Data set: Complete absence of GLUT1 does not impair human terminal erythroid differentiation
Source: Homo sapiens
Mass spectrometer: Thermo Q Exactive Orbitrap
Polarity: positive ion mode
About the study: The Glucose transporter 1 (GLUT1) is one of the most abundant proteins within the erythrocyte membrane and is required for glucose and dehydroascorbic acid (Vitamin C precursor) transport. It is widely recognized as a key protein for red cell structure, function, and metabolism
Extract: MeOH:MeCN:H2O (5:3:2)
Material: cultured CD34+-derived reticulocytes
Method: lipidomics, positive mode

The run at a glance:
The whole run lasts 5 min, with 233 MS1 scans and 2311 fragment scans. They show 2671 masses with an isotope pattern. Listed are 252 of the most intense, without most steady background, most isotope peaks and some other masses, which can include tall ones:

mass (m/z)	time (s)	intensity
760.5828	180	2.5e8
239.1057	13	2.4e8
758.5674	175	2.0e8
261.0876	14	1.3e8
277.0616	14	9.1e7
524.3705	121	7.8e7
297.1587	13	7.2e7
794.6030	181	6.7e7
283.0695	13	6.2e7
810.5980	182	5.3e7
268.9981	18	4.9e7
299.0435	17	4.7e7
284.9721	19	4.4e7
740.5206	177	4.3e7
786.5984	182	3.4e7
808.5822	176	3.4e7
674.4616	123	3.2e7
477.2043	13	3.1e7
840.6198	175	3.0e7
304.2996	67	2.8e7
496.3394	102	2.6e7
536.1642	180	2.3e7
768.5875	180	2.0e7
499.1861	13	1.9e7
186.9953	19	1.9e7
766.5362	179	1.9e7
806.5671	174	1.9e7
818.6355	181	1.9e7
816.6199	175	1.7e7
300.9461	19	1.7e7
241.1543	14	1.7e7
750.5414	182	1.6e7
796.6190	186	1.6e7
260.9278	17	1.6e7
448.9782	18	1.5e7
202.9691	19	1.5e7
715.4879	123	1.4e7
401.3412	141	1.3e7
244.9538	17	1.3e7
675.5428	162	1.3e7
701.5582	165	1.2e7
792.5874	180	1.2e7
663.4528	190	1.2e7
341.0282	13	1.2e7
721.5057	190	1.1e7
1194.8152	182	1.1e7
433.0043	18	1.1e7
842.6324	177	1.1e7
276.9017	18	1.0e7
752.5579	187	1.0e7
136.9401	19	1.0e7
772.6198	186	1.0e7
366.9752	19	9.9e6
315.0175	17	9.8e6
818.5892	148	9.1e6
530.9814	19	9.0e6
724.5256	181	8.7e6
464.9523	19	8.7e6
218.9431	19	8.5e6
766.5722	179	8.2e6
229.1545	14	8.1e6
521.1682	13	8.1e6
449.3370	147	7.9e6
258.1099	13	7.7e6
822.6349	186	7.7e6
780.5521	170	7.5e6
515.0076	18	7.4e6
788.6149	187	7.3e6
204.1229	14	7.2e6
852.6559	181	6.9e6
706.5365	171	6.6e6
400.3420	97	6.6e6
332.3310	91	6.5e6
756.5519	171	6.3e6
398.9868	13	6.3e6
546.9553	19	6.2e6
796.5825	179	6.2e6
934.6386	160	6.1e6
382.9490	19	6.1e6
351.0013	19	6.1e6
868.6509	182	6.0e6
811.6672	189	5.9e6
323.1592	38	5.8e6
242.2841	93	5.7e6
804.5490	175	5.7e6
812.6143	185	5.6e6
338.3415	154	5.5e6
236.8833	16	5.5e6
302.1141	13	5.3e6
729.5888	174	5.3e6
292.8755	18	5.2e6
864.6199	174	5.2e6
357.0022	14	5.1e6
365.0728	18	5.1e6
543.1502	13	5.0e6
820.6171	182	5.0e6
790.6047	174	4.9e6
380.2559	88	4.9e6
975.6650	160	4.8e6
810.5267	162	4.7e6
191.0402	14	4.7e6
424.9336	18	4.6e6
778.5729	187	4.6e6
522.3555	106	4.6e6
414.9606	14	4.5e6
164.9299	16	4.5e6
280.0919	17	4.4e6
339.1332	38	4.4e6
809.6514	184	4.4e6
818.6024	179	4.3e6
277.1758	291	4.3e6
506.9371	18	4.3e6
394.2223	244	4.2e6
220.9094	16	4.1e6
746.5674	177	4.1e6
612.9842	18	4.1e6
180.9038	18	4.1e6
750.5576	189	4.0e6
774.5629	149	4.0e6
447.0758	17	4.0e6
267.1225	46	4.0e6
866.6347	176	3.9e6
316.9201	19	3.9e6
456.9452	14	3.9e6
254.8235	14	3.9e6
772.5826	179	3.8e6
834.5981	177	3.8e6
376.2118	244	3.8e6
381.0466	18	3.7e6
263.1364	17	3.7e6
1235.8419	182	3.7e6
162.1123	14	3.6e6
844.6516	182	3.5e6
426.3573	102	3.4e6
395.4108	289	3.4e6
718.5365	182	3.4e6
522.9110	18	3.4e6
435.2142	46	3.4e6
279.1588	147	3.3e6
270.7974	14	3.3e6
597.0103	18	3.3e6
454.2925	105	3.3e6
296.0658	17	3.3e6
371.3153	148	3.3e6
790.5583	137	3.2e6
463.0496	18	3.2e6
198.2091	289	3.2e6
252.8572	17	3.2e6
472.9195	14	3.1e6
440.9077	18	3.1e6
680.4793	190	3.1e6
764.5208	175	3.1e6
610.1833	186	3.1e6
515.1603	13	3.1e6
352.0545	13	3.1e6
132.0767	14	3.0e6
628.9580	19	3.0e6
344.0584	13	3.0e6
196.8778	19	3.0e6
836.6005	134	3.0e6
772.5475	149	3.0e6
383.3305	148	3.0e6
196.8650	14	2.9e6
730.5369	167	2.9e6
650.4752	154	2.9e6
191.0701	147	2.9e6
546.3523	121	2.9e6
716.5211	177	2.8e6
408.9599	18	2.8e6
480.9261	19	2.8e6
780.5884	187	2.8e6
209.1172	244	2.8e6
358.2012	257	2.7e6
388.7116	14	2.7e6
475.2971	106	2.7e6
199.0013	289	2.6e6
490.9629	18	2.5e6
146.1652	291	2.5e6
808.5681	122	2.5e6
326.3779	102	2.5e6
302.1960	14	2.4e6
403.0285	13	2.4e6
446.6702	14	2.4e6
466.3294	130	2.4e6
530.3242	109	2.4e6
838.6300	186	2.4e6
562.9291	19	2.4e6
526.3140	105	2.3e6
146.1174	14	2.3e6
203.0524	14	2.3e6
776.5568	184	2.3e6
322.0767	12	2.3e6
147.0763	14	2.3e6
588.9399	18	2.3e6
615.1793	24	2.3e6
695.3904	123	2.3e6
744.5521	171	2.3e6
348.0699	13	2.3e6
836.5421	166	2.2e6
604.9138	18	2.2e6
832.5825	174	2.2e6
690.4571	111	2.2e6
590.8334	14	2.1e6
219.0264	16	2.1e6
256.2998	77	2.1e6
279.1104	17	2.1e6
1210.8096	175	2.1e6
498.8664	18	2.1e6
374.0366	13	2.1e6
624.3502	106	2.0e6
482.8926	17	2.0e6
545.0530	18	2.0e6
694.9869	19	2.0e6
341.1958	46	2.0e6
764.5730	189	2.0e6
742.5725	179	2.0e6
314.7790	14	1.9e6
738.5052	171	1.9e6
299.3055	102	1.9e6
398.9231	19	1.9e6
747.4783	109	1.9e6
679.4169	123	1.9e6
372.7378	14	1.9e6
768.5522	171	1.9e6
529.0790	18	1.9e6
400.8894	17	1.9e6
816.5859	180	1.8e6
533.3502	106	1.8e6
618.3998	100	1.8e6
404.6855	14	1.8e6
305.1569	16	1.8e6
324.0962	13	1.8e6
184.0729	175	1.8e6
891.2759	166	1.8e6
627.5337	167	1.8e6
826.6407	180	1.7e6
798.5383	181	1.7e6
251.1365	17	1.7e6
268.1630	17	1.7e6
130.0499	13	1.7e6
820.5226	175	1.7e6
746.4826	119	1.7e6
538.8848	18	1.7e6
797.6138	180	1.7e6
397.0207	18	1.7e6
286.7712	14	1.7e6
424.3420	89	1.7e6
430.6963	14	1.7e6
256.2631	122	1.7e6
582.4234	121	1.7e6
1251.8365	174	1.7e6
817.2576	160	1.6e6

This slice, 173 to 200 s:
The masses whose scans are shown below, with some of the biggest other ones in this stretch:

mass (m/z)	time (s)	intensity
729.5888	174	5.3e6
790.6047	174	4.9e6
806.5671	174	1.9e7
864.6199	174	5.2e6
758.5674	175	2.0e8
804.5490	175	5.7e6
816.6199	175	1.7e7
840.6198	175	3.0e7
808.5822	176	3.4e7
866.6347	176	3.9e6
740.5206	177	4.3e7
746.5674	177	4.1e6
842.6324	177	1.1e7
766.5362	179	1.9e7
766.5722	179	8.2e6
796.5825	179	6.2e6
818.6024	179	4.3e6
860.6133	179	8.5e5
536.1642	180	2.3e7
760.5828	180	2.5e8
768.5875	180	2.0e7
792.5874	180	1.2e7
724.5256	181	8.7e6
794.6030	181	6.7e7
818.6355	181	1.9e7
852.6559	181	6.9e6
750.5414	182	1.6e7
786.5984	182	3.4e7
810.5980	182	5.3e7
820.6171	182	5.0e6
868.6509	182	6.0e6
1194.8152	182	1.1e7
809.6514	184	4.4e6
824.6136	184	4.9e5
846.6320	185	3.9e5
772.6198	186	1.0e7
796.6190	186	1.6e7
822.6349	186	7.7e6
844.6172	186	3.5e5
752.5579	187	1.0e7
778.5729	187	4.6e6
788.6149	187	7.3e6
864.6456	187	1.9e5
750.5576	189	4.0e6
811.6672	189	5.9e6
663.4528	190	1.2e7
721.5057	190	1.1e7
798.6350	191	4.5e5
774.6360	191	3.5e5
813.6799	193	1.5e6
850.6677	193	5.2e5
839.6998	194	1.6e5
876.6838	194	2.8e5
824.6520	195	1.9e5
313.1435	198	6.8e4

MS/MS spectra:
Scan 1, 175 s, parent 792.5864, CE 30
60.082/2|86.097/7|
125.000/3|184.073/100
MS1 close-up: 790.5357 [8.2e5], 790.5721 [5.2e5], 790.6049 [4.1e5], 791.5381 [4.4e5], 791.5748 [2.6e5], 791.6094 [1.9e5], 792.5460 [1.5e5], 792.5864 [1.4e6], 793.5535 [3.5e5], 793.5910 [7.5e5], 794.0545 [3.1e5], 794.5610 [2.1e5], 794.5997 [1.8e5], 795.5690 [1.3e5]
Likely the lipid PC O-38:6 (C46H82NO7P, [M+H]+). Estimated probability 0.88.
Annotated peaks: 86.097: C5H12N+ | 184.073: C5H15NO4P+

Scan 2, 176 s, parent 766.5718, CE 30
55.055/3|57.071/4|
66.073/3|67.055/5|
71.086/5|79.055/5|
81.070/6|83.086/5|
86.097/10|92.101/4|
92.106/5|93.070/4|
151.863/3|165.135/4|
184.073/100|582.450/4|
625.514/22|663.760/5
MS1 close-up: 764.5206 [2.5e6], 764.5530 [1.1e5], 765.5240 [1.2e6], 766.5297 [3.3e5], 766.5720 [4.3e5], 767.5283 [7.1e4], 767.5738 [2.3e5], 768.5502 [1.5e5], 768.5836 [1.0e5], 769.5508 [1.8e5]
Level 3: PC O-36:5 | C44H80NO7P | [M+H]+.
Annotated peaks: 67.055: C5H7+ | 71.086: C5H11+ | 79.055: C6H7+ | 81.070: C6H9+ | 83.086: C6H11+ | 86.097: C5H12N+ | 93.070: C7H9+ | 184.073: C5H15NO4P+ | 582.450: C30H65NO7P+ (loss of C14H16)

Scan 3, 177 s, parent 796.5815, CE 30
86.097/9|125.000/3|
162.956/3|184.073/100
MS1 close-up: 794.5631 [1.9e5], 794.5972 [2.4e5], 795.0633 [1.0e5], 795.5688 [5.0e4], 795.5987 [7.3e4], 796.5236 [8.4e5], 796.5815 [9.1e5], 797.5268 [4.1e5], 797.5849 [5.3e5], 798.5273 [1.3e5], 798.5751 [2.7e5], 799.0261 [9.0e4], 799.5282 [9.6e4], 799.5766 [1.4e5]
Best ion formula, uncertain: C45H83NO8P+. Estimated probability 0.88. Likely class: Glycerophospholipids.
Annotated peaks: 86.097: C5H12N+ | 184.073: C5H15NO4P+

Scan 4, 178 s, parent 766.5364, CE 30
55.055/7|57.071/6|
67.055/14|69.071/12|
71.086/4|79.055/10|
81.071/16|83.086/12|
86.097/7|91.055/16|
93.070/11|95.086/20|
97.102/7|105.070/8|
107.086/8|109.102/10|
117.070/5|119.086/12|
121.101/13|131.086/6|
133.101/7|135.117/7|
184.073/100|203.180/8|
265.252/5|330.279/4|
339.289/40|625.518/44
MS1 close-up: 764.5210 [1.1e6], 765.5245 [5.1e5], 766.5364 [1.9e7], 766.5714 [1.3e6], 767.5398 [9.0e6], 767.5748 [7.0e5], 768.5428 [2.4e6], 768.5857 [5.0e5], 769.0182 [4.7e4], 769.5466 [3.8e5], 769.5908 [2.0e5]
Composition C43H77NO8P+; not identified further. Estimated probability 0.93. Likely class: Glycerophospholipids.
Annotated peaks: 55.055: C4H7+ | 57.071: C4H9+ | 67.055: C5H7+ | 69.071: C5H9+ | 71.086: C5H11+ | 79.055: C6H7+ | 81.071: C6H9+ | 83.086: C6H11+ | 86.097: C5H12N+ | 91.055: C7H7+ | 93.070: C7H9+ | 95.086: C7H11+ | 97.102: C7H13+ | 105.070: C8H9+ | 107.086: C8H11+ | 109.102: C8H13+ | 117.070: C9H9+ | 119.086: C9H11+ | 121.101: C9H13+ | 131.086: C10H11+ | 133.101: C10H13+ | 135.117: C10H15+ | 184.073: C5H15NO4P+ | 203.180: C15H23+ | 330.279: C22H36NO+

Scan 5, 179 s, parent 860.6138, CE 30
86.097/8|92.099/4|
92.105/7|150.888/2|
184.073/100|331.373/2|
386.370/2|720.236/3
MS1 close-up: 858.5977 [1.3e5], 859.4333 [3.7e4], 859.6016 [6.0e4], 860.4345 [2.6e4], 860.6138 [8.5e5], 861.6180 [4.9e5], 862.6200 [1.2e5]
Lipid: PC 42:7 (C50H86NO8P, [M+H]+).
Annotated peaks: 86.097: C5H12N+ | 184.073: C5H15NO4P+

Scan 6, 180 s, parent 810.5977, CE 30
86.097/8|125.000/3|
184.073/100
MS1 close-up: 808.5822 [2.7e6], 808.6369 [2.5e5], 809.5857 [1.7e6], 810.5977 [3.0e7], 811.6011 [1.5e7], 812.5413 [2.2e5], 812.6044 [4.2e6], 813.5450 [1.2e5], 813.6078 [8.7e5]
Likely formula C46H84NO8P ([M+H]+, ion C46H85NO8P+). Estimated probability 0.95. Likely class: Glycerophospholipids.
Annotated peaks: 86.097: C5H12N+ | 184.073: C5H15NO4P+

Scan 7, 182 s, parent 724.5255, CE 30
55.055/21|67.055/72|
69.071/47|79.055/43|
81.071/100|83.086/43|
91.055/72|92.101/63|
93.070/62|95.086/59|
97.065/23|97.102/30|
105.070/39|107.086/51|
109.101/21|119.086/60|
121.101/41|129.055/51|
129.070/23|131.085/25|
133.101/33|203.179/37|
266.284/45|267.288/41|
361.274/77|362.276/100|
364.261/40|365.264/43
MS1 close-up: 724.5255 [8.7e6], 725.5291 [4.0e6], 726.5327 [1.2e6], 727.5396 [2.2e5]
Composition C41H75NO7P+; not identified further. Estimated probability 1.00.
Annotated peaks: 55.055: C4H7+ | 67.055: C5H7+ | 69.071: C5H9+ | 79.055: C6H7+ | 81.071: C6H9+ | 83.086: C6H11+ | 91.055: C7H7+ | 93.070: C7H9+ | 95.086: C7H11+ | 97.065: C6H9O+ | 97.102: C7H13+ | 105.070: C8H9+ | 107.086: C8H11+ | 109.101: C8H13+ | 119.086: C9H11+ | 121.101: C9H13+ | 129.055: C6H9O3+ | 129.070: C10H9+ | 131.085: C10H11+ | 133.101: C10H13+ | 203.179: C15H23+ | 266.284: C18H36N+ | 364.261: C22H36O4+•

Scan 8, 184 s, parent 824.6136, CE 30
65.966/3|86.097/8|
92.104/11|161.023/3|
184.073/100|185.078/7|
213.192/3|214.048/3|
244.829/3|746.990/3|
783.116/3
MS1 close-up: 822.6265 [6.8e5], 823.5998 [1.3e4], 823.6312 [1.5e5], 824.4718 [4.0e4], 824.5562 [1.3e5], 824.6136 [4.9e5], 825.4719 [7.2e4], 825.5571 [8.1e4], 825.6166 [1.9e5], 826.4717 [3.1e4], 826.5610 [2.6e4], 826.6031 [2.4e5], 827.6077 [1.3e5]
Composition C47H87NO8P+; not identified further. Estimated probability 1.00.
Annotated peaks: 86.097: C5H12N+ | 184.073: C5H15NO4P+

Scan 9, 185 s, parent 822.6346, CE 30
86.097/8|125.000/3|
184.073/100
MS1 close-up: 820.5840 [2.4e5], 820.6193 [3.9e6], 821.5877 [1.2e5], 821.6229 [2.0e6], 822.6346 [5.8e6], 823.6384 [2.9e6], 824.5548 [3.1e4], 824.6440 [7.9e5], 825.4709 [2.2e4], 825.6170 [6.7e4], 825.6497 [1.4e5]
Level 3: PC O-40:5 | C48H88NO7P | [M+H]+.
Annotated peaks: 86.097: C5H12N+ | 184.073: C5H15NO4P+

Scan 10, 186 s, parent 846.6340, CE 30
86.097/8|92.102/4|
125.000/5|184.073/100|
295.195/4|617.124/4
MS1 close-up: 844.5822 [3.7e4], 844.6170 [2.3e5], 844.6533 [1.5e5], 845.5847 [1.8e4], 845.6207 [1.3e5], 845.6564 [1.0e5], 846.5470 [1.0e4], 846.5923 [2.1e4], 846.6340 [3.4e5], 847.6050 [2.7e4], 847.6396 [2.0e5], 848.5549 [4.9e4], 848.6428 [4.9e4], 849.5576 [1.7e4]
Best ion formula, uncertain: C48H90NNaO7P+. Estimated probability 0.89. Likely class: Glycerophospholipids. Another ion of the same compound would help confirm this.
Annotated peaks: 86.097: C5H12N+

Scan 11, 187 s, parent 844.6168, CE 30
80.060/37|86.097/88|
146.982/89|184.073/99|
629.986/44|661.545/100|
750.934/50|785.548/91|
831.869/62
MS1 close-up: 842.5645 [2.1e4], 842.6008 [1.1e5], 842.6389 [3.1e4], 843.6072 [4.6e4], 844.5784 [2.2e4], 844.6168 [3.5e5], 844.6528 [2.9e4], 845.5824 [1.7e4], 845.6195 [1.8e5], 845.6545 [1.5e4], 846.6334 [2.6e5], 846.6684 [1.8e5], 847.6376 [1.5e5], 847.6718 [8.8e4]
Appears at about the same time as scan 9, and together they fit one molecule, C48H88NO7P, as [M+H]+ there and [M+Na]+ here. That would make the ion C48H88NNaO7P+.
Annotated peaks: 86.097: C5H12N+ | 146.982: C2H5NaO4P+ | 785.548: C45H79NaO7P+ (loss of C3H9N)

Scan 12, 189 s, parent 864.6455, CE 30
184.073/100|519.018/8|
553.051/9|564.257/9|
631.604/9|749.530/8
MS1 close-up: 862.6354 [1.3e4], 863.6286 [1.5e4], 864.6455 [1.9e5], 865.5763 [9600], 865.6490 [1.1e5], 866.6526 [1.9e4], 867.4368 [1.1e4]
Level 3: PC 42:5 | C50H90NO8P | [M+H]+. Only the total of carbons and double bonds is known.
Annotated peaks: 184.073: C5H15NO4P+ | 631.604: C42H79O3+

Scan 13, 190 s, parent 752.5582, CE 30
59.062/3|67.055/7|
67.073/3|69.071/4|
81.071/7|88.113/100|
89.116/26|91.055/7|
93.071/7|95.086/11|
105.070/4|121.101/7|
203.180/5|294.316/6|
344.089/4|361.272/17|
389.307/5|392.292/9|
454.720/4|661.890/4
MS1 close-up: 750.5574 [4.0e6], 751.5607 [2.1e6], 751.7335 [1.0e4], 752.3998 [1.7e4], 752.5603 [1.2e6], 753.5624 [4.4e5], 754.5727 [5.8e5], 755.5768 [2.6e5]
Composition C43H79NO7P+; not identified further. Estimated probability 0.99. Likely class: Glycerophospholipids.
Annotated peaks: 67.055: C5H7+ | 81.071: C6H9+ | 88.113: C5H14N+ | 91.055: C7H7+ | 93.071: C7H9+ | 95.086: C7H11+ | 121.101: C9H13+ | 203.180: C15H23+ | 294.316: C20H40N+ | 389.307: C25H41O3+

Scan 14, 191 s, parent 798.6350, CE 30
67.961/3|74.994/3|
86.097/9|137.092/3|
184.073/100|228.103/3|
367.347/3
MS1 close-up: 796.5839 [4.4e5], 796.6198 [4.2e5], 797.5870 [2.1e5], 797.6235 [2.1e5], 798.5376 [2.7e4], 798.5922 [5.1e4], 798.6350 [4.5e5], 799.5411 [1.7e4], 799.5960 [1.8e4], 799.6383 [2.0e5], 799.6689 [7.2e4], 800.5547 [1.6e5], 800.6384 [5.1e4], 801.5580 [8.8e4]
Level 3: PC O-38:3 | C46H88NO7P | [M+H]+. Sum composition; the individual chains are not resolved.
Annotated peaks: 86.097: C5H12N+ | 184.073: C5H15NO4P+

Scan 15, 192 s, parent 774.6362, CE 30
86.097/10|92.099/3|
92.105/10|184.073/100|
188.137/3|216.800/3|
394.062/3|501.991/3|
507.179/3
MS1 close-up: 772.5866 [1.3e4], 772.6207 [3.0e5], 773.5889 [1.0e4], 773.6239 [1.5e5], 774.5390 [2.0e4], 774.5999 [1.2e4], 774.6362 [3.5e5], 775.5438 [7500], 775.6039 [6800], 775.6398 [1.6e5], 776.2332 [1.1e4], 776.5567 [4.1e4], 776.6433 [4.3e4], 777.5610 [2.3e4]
ether phosphatidylcholine; PC O-36:1; C44H88NO7P; [M+H]+. Sum composition; the individual chains are not resolved.
Annotated peaks: 86.097: C5H12N+ | 184.073: C5H15NO4P+

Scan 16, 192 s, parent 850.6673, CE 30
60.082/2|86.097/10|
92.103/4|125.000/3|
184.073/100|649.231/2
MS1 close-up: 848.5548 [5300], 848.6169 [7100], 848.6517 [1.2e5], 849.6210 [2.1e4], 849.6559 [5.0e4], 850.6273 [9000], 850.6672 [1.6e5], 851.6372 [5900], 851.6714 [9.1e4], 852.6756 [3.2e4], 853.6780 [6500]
Level 3: PC O-42:5 | C50H92NO7P | [M+H]+.
Annotated peaks: 86.097: C5H12N+ | 184.073: C5H15NO4P+

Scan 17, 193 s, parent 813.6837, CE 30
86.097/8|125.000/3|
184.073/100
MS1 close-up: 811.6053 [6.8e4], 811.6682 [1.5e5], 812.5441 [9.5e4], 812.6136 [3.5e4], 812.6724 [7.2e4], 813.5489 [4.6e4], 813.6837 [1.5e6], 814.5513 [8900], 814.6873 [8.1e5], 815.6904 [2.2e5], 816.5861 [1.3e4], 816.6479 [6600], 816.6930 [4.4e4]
Level 3: SM 42:2;O2 | C47H93N2O6P | [M+H]+.
Annotated peaks: 86.097: C5H12N+ | 184.073: C5H15NO4P+

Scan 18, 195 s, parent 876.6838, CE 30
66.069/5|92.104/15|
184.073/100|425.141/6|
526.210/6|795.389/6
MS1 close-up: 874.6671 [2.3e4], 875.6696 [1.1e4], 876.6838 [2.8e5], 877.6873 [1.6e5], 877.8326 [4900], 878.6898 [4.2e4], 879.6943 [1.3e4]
[M+H]+ of PC O-44:6, C52H94NO7P (rule-based lipid annotation).
Annotated peaks: 184.073: C5H15NO4P+

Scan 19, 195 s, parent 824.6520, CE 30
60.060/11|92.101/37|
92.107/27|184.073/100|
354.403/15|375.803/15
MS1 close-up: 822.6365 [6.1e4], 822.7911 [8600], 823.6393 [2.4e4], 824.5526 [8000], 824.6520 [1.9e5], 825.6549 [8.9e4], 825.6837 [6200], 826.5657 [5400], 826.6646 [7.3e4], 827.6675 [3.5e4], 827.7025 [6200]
[M+H]+ of PC O-40:4, C48H90NO7P (rule-based lipid annotation).
Annotated peaks: 184.073: C5H15NO4P+

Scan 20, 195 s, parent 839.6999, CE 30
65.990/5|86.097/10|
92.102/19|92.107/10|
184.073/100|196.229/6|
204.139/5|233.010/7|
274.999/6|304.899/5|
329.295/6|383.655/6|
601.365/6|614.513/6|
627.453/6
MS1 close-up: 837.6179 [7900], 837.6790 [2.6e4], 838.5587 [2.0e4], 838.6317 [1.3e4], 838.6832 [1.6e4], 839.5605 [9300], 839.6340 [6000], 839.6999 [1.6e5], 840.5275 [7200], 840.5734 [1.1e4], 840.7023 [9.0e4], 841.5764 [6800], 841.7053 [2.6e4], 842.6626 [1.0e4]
sphingomyelin; SM 44:3;O2; C49H95N2O6P; [M+H]+.
Annotated peaks: 86.097: C5H12N+ | 184.073: C5H15NO4P+ | 204.139: C13H18NO+ | 329.295: C22H37N2+ | 627.453: C34H64N2O6P+

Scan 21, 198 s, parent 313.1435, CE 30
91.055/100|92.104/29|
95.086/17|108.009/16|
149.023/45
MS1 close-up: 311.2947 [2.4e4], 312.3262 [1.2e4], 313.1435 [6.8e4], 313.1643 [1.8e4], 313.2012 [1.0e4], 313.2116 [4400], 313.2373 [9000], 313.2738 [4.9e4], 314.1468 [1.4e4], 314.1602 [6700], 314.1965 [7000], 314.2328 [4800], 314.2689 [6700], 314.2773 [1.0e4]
Benzyl butyl phthalate, CCCCOC(=O)c1ccccc1C(=O)OCc1ccccc1 or a close isomer (C19H20O4, [M+H]+). Estimated probability 0.95. Likely class: Benzene and substituted derivatives.
Annotated peaks: 91.055: C7H7+ | 95.086: C7H11+ | 149.023: C8H5O3+ (loss of C11H16O)

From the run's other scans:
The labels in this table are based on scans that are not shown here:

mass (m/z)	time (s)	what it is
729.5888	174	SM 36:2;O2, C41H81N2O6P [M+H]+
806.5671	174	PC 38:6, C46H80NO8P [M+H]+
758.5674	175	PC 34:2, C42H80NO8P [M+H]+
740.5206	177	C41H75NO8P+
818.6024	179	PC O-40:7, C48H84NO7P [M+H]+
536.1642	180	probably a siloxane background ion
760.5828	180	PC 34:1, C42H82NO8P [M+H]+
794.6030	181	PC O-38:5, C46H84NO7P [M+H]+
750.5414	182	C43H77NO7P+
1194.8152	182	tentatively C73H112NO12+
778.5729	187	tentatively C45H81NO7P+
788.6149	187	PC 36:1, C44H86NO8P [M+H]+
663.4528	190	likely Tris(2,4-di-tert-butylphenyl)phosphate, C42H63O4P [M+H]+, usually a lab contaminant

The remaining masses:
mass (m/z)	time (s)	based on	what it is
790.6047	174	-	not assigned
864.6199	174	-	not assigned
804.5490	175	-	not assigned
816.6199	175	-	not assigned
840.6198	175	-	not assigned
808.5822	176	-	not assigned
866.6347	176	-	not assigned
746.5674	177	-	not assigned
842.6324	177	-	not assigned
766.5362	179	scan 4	C43H77NO8P+
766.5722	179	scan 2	PC O-36:5, C44H80NO7P [M+H]+
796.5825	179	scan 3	tentatively C45H83NO8P+
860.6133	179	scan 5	PC 42:7, C50H86NO8P [M+H]+
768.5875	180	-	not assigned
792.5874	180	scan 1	likely PC O-38:6, C46H82NO7P [M+H]+
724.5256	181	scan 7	C41H75NO7P+
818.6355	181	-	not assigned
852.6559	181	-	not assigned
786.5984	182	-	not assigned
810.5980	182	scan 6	probably C46H84NO8P [M+H]+
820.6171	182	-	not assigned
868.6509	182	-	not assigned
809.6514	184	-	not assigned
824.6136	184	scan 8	C47H87NO8P+
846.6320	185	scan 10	tentatively C48H90NNaO7P+
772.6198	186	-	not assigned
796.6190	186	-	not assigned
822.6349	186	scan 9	PC O-40:5, C48H88NO7P [M+H]+
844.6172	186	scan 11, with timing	probably [M+Na]+ of the molecule that gives 822.6349 (PC O-40:5)
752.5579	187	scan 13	C43H79NO7P+
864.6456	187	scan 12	PC 42:5, C50H90NO8P [M+H]+
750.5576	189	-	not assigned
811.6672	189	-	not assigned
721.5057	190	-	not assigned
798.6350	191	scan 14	PC O-38:3, C46H88NO7P [M+H]+
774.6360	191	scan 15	PC O-36:1, C44H88NO7P [M+H]+
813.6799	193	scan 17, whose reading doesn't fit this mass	not assigned
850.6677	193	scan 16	PC O-42:5, C50H92NO7P [M+H]+
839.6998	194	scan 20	SM 44:3;O2, C49H95N2O6P [M+H]+
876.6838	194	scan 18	PC O-44:6, C52H94NO7P [M+H]+
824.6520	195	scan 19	PC O-40:4, C48H90NO7P [M+H]+
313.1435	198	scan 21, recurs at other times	Benzyl butyl phthalate or an isomer, C19H20O4 [M+H]+, usually a lab contaminant (perhaps background, or a peak's tail)

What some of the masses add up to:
- At 186 s, 2 masses probably come from one molecule, PC O-40:5 (C48H88NO7P): 822.6349 [M+H]+ and 844.6172 [M+Na]+.